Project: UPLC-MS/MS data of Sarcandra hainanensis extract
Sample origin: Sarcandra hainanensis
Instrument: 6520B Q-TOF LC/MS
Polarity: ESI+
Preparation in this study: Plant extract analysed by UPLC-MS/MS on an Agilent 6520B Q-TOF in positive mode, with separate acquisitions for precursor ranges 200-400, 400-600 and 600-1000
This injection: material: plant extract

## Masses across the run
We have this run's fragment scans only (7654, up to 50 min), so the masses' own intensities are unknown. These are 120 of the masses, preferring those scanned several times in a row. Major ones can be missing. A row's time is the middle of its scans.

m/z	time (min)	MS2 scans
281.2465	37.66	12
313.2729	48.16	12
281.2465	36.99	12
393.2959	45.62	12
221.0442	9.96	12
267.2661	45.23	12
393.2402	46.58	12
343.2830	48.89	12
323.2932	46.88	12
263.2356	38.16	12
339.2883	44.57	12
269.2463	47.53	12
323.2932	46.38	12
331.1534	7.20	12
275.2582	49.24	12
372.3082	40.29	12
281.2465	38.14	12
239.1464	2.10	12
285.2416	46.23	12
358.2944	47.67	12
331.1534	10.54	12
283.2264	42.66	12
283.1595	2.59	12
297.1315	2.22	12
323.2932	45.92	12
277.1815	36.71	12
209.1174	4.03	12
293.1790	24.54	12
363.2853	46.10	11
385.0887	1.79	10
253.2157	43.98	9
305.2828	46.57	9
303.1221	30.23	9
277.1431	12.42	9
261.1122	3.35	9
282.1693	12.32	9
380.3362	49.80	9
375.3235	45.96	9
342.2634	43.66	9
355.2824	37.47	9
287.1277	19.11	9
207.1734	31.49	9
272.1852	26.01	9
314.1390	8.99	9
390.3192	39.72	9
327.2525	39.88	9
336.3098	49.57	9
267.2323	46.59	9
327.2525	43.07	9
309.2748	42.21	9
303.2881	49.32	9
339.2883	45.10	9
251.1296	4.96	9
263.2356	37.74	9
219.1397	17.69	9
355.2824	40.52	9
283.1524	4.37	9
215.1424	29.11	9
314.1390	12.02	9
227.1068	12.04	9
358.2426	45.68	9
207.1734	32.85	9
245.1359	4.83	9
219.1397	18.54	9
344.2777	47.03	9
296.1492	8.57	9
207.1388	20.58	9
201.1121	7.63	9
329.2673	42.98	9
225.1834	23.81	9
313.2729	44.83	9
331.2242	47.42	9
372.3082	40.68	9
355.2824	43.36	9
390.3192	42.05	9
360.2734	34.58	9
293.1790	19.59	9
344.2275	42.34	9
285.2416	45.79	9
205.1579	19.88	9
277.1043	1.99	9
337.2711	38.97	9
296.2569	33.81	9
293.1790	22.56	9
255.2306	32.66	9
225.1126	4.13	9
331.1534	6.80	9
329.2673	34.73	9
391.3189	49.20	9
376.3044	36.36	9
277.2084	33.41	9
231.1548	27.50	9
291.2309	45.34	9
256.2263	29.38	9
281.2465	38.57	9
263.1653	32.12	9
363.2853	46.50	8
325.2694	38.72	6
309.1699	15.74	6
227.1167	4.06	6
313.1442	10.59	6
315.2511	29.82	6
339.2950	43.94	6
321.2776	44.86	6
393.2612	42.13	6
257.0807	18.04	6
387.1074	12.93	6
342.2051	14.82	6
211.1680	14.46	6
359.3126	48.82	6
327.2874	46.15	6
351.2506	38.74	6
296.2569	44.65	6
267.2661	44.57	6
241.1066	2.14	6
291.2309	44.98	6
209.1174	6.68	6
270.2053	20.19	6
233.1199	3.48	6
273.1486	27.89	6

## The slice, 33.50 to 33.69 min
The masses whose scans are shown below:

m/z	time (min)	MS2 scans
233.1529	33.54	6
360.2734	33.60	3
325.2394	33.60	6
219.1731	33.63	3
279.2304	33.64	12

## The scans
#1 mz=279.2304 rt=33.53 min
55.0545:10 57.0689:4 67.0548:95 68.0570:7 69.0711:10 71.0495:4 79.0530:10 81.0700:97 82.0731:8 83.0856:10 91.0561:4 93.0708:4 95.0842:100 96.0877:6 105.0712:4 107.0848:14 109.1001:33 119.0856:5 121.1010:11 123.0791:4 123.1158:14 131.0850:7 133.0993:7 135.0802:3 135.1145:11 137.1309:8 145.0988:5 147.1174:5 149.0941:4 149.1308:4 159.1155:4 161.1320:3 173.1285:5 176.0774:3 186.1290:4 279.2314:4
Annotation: Composition C18H31O2+; not identified further.
Fragment ions: m/z 55.0545 C4H7+ | m/z 57.0689 C4H9+ | m/z 67.0548 C5H7+ | m/z 79.0530 C6H7+ | m/z 81.0700 C6H9+ | m/z 83.0856 C6H11+ | m/z 93.0708 C7H9+ | m/z 95.0842 C7H11+ | m/z 107.0848 C8H11+ | m/z 109.1001 C8H13+ | m/z 119.0856 C9H11+ | m/z 123.1158 C9H15+ | m/z 137.1309 C10H17+ | m/z 147.1174 C11H15+ | m/z 279.2314 C18H31O2+ precursor

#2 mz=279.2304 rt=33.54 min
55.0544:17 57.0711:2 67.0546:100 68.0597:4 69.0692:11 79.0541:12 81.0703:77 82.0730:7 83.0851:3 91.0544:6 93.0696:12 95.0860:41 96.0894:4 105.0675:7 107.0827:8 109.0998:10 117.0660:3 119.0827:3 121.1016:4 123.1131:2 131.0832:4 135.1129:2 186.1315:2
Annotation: Composition C18H31O2+; not identified further. Class: Fatty Acyls.
Fragment ions: m/z 55.0544 C4H7+ | m/z 67.0546 C5H7+ | m/z 69.0692 C5H9+ | m/z 79.0541 C6H7+ | m/z 81.0703 C6H9+ | m/z 91.0544 C7H7+ | m/z 93.0696 C7H9+ | m/z 95.0860 C7H11+ | m/z 109.0998 C8H13+

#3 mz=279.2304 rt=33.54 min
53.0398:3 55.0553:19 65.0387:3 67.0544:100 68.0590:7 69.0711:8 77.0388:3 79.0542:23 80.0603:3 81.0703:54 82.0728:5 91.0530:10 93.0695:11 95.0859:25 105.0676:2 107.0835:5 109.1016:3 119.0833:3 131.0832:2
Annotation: Composition C18H31O2+; not identified further. Class: Fatty Acyls.
Fragment ions: m/z 55.0553 C4H7+ | m/z 67.0544 C5H7+ | m/z 69.0711 C5H9+ | m/z 79.0542 C6H7+ | m/z 81.0703 C6H9+ | m/z 91.0530 C7H7+ | m/z 93.0695 C7H9+ | m/z 95.0859 C7H11+ | m/z 107.0835 C8H11+

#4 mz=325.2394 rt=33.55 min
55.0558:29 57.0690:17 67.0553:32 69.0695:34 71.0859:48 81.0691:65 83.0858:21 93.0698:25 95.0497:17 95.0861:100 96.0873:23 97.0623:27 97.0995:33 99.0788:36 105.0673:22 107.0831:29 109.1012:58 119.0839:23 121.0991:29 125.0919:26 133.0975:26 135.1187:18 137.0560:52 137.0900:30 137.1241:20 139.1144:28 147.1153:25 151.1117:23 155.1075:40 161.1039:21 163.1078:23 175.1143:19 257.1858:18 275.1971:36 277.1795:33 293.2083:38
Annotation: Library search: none. No confident formula. Low-mass fragments fit 109.1012 C8H13+, 97.0995 C7H13+, 95.0861 C7H11+, 93.0698 C7H9+, 83.0858 C6H11+, 71.0859 C5H11+, 69.0695 C5H9+, 67.0553 C5H7+, 57.0690 C4H9+.

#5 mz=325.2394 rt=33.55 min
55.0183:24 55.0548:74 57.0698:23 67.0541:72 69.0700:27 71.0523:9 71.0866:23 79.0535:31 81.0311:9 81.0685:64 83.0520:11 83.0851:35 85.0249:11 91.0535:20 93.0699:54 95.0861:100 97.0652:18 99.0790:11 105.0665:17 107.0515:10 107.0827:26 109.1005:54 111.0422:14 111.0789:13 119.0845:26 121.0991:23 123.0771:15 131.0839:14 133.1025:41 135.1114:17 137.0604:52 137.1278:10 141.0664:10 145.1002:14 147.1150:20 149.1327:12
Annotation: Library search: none. No confident formula. Low-mass fragments fit 149.1327 C11H17+, 95.0861 C7H11+, 93.0699 C7H9+, 83.0851 C6H11+, 71.0866 C5H11+, 69.0700 C5H9+, 67.0541 C5H7+, 57.0698 C4H9+, 55.0548 C4H7+, 55.0183 C3H3O+.

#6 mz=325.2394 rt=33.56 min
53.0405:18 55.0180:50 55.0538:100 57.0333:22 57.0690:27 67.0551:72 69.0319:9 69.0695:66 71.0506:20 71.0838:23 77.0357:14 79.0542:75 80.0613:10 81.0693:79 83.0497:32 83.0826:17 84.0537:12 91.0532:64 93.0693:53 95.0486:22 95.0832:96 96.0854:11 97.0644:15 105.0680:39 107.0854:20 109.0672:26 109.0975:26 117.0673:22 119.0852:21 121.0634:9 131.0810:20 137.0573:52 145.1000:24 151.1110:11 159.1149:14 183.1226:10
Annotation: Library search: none. No confident formula. Low-mass fragments fit 119.0852 C9H11+, 107.0854 C8H11+, 79.0542 C6H7+, 71.0838 C5H11+, 69.0695 C5H9+, 67.0551 C5H7+, 57.0690 C4H9+, 57.0333 C3H5O+, 55.0538 C4H7+, 55.0180 C3H3O+.

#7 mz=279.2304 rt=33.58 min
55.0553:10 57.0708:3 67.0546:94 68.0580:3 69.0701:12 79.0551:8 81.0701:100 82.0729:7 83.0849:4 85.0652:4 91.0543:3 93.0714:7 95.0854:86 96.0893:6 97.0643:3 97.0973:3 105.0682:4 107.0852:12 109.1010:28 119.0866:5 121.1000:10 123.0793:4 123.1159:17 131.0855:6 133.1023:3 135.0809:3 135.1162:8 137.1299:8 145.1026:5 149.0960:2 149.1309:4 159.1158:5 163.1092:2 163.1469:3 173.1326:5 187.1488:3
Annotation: Composition C18H31O2+; not identified further. Class: Fatty Acyls.
Fragment ions: m/z 55.0553 C4H7+ | m/z 67.0546 C5H7+ | m/z 69.0701 C5H9+ | m/z 79.0551 C6H7+ | m/z 81.0701 C6H9+ | m/z 83.0849 C6H11+ | m/z 95.0854 C7H11+ | m/z 105.0682 C8H9+ | m/z 107.0852 C8H11+ | m/z 109.1010 C8H13+ | m/z 123.1159 C9H15+ | m/z 135.1162 C10H15+

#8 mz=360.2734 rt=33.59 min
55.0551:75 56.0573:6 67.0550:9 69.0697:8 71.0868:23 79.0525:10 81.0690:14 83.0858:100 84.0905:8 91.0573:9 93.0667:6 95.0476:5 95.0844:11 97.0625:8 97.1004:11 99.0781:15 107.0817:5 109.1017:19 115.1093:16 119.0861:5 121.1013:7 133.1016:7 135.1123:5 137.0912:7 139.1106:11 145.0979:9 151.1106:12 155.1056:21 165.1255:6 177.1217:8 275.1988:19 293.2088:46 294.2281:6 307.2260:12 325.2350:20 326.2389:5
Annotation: Ion C19H38NO5+, likely [M+NH4]+ of C19H34O5; structure open. A better scan would help confirm this.
Fragment ions: m/z 55.0551 C4H7+ | m/z 67.0550 C5H7+ | m/z 69.0697 C5H9+ | m/z 79.0525 C6H7+ | m/z 81.0690 C6H9+ | m/z 83.0858 C6H11+ | m/z 95.0476 C6H7O+ | m/z 95.0844 C7H11+ | m/z 97.1004 C7H13+ | m/z 109.1017 C8H13+ | m/z 119.0861 C9H11+ | m/z 139.1106 C9H15O+ | m/z 151.1106 C10H15O+ | m/z 155.1056 C9H15O2+ | m/z 165.1255 C11H17O+ | m/z 275.1988 C18H27O2+ | m/z 293.2088 C18H29O3+ | m/z 294.2281 C14H32NO5+ (C5H6 lost) | m/z 307.2260 C19H31O3+ (2 H2O + NH3 lost) | m/z 325.2350 C19H33O4+ (H2O + NH3 lost)

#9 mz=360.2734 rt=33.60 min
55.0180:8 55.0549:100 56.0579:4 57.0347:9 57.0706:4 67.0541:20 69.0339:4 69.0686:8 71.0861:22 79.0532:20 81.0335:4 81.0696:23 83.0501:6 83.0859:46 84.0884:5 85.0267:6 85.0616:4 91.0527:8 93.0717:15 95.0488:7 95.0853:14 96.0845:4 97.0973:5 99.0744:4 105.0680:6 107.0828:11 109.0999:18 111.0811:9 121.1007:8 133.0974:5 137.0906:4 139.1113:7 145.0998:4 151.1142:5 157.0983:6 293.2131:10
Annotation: Ion C19H38NO5+, likely [M+NH4]+ of C19H34O5; structure open.
Fragment ions: m/z 55.0180 C3H3O+ | m/z 55.0549 C4H7+ | m/z 57.0347 C3H5O+ | m/z 67.0541 C5H7+ | m/z 69.0339 C4H5O+ | m/z 69.0686 C5H9+ | m/z 71.0861 C5H11+ | m/z 79.0532 C6H7+ | m/z 81.0335 C5H5O+ | m/z 81.0696 C6H9+ | m/z 83.0501 C5H7O+ | m/z 83.0859 C6H11+ | m/z 85.0267 C4H5O2+ | m/z 91.0527 C7H7+ | m/z 95.0488 C6H7O+ | m/z 95.0853 C7H11+ | m/z 105.0680 C8H9+ | m/z 109.0999 C8H13+ | m/z 111.0811 C7H11O+ | m/z 139.1113 C9H15O+

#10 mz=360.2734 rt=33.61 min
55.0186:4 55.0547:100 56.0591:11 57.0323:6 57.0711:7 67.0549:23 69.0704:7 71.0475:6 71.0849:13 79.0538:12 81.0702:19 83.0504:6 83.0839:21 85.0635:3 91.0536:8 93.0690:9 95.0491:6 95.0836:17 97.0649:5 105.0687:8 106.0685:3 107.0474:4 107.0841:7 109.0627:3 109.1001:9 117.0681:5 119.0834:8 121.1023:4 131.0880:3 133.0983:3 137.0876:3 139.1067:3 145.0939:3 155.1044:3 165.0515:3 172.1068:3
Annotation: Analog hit: Radiclonic acid | CCC(C)CC(C)CC(CO)CC(C)C=C(C)C=C(CC(C)C(=O)O)C(=O)O | [M+NH4]+ | delta -54.0470 | -C4H6. That gives C19H34O5 ([M+NH4]+). Treat the relationship as a lead only.
Fragment ions: m/z 55.0186 C3H3O+ | m/z 55.0547 C4H7+ | m/z 57.0323 C3H5O+ | m/z 57.0711 C4H9+ | m/z 67.0549 C5H7+ | m/z 69.0704 C5H9+ | m/z 71.0849 C5H11+ | m/z 79.0538 C6H7+ | m/z 81.0702 C6H9+ | m/z 83.0839 C6H11+ | m/z 91.0536 C7H7+ | m/z 93.0690 C7H9+ | m/z 95.0491 C6H7O+ | m/z 95.0836 C7H11+ | m/z 97.0649 C6H9O+ | m/z 105.0687 C8H9+ | m/z 107.0474 C7H7O+ | m/z 107.0841 C8H11+ | m/z 109.0627 C7H9O+ | m/z 109.1001 C8H13+ | m/z 117.0681 C9H9+ | m/z 119.0834 C9H11+

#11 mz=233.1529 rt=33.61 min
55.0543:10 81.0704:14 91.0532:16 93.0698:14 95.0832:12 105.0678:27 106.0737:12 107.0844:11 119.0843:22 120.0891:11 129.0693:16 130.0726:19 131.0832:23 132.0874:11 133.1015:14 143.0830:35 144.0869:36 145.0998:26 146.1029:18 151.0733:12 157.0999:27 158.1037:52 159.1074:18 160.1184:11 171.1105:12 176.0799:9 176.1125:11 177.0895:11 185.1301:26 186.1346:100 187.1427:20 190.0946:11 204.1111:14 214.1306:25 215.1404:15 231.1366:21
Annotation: Ion C15H21O2+, likely [M+H]+ of C15H20O2; structure open.

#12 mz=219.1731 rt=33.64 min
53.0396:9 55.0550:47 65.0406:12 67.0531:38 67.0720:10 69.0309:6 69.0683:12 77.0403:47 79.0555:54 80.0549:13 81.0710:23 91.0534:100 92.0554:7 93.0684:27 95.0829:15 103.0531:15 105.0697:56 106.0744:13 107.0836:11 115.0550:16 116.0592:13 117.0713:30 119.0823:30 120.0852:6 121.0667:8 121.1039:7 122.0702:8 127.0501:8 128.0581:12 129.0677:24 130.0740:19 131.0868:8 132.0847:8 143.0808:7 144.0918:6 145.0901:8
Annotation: Ion C15H23O+, likely [M+H]+ of C15H22O; structure open.
Fragment ions: m/z 53.0396 C4H5+ | m/z 55.0550 C4H7+ | m/z 67.0531 C5H7+ | m/z 69.0683 C5H9+ | m/z 81.0710 C6H9+ | m/z 91.0534 C7H7+ | m/z 93.0684 C7H9+ | m/z 103.0531 C8H7+ | m/z 105.0697 C8H9+ | m/z 107.0836 C8H11+ | m/z 115.0550 C9H7+

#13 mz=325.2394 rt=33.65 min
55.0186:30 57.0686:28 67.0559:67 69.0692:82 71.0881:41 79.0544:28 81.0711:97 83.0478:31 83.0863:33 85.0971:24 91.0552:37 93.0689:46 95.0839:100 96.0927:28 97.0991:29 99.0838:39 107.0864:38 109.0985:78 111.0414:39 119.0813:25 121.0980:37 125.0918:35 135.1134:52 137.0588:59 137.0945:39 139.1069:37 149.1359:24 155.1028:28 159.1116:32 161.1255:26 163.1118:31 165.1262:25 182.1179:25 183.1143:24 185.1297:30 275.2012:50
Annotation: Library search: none. No confident formula. Low-mass fragments fit 107.0864 C8H11+, 83.0863 C6H11+, 79.0544 C6H7+, 69.0692 C5H9+, 57.0686 C4H9+, 55.0186 C3H3O+.

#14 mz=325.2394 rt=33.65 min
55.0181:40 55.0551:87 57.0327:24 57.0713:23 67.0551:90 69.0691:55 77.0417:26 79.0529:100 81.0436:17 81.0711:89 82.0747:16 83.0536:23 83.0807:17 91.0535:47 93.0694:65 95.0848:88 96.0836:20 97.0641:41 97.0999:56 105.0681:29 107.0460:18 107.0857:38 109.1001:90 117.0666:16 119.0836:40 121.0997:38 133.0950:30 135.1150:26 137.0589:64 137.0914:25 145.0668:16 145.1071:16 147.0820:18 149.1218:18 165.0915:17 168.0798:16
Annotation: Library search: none. No confident formula. Low-mass fragments fit 107.0857 C8H11+, 97.0999 C7H13+, 93.0694 C7H9+, 69.0691 C5H9+, 67.0551 C5H7+, 57.0327 C3H5O+, 55.0551 C4H7+, 55.0181 C3H3O+.

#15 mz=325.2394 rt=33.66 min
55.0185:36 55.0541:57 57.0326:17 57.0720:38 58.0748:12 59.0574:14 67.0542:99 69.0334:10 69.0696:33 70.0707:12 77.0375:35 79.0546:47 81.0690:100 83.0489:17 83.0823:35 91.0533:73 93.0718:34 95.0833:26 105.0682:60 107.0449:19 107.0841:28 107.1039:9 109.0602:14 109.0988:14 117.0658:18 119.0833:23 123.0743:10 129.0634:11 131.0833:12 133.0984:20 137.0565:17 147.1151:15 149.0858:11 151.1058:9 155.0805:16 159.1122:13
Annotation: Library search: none. No confident formula. Low-mass fragments fit 151.1058 C5H15N2O3+, 79.0546 C6H7+, 69.0696 C5H9+, 67.0542 C5H7+, 57.0326 C3H5O+, 55.0541 C4H7+, 55.0185 C3H3O+.

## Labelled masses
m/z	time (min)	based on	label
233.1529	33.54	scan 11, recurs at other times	probably C15H20O2 [M+H]+ (perhaps background, or a peak's tail)
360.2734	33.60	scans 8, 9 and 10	probably C19H34O5 [M+NH4]+
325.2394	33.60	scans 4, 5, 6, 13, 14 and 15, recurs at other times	unknown (perhaps background, or a peak's tail)
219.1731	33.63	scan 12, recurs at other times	probably C15H22O [M+H]+ (perhaps background, or a peak's tail)
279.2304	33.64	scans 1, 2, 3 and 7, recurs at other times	C18H31O2+ (perhaps background, or a peak's tail)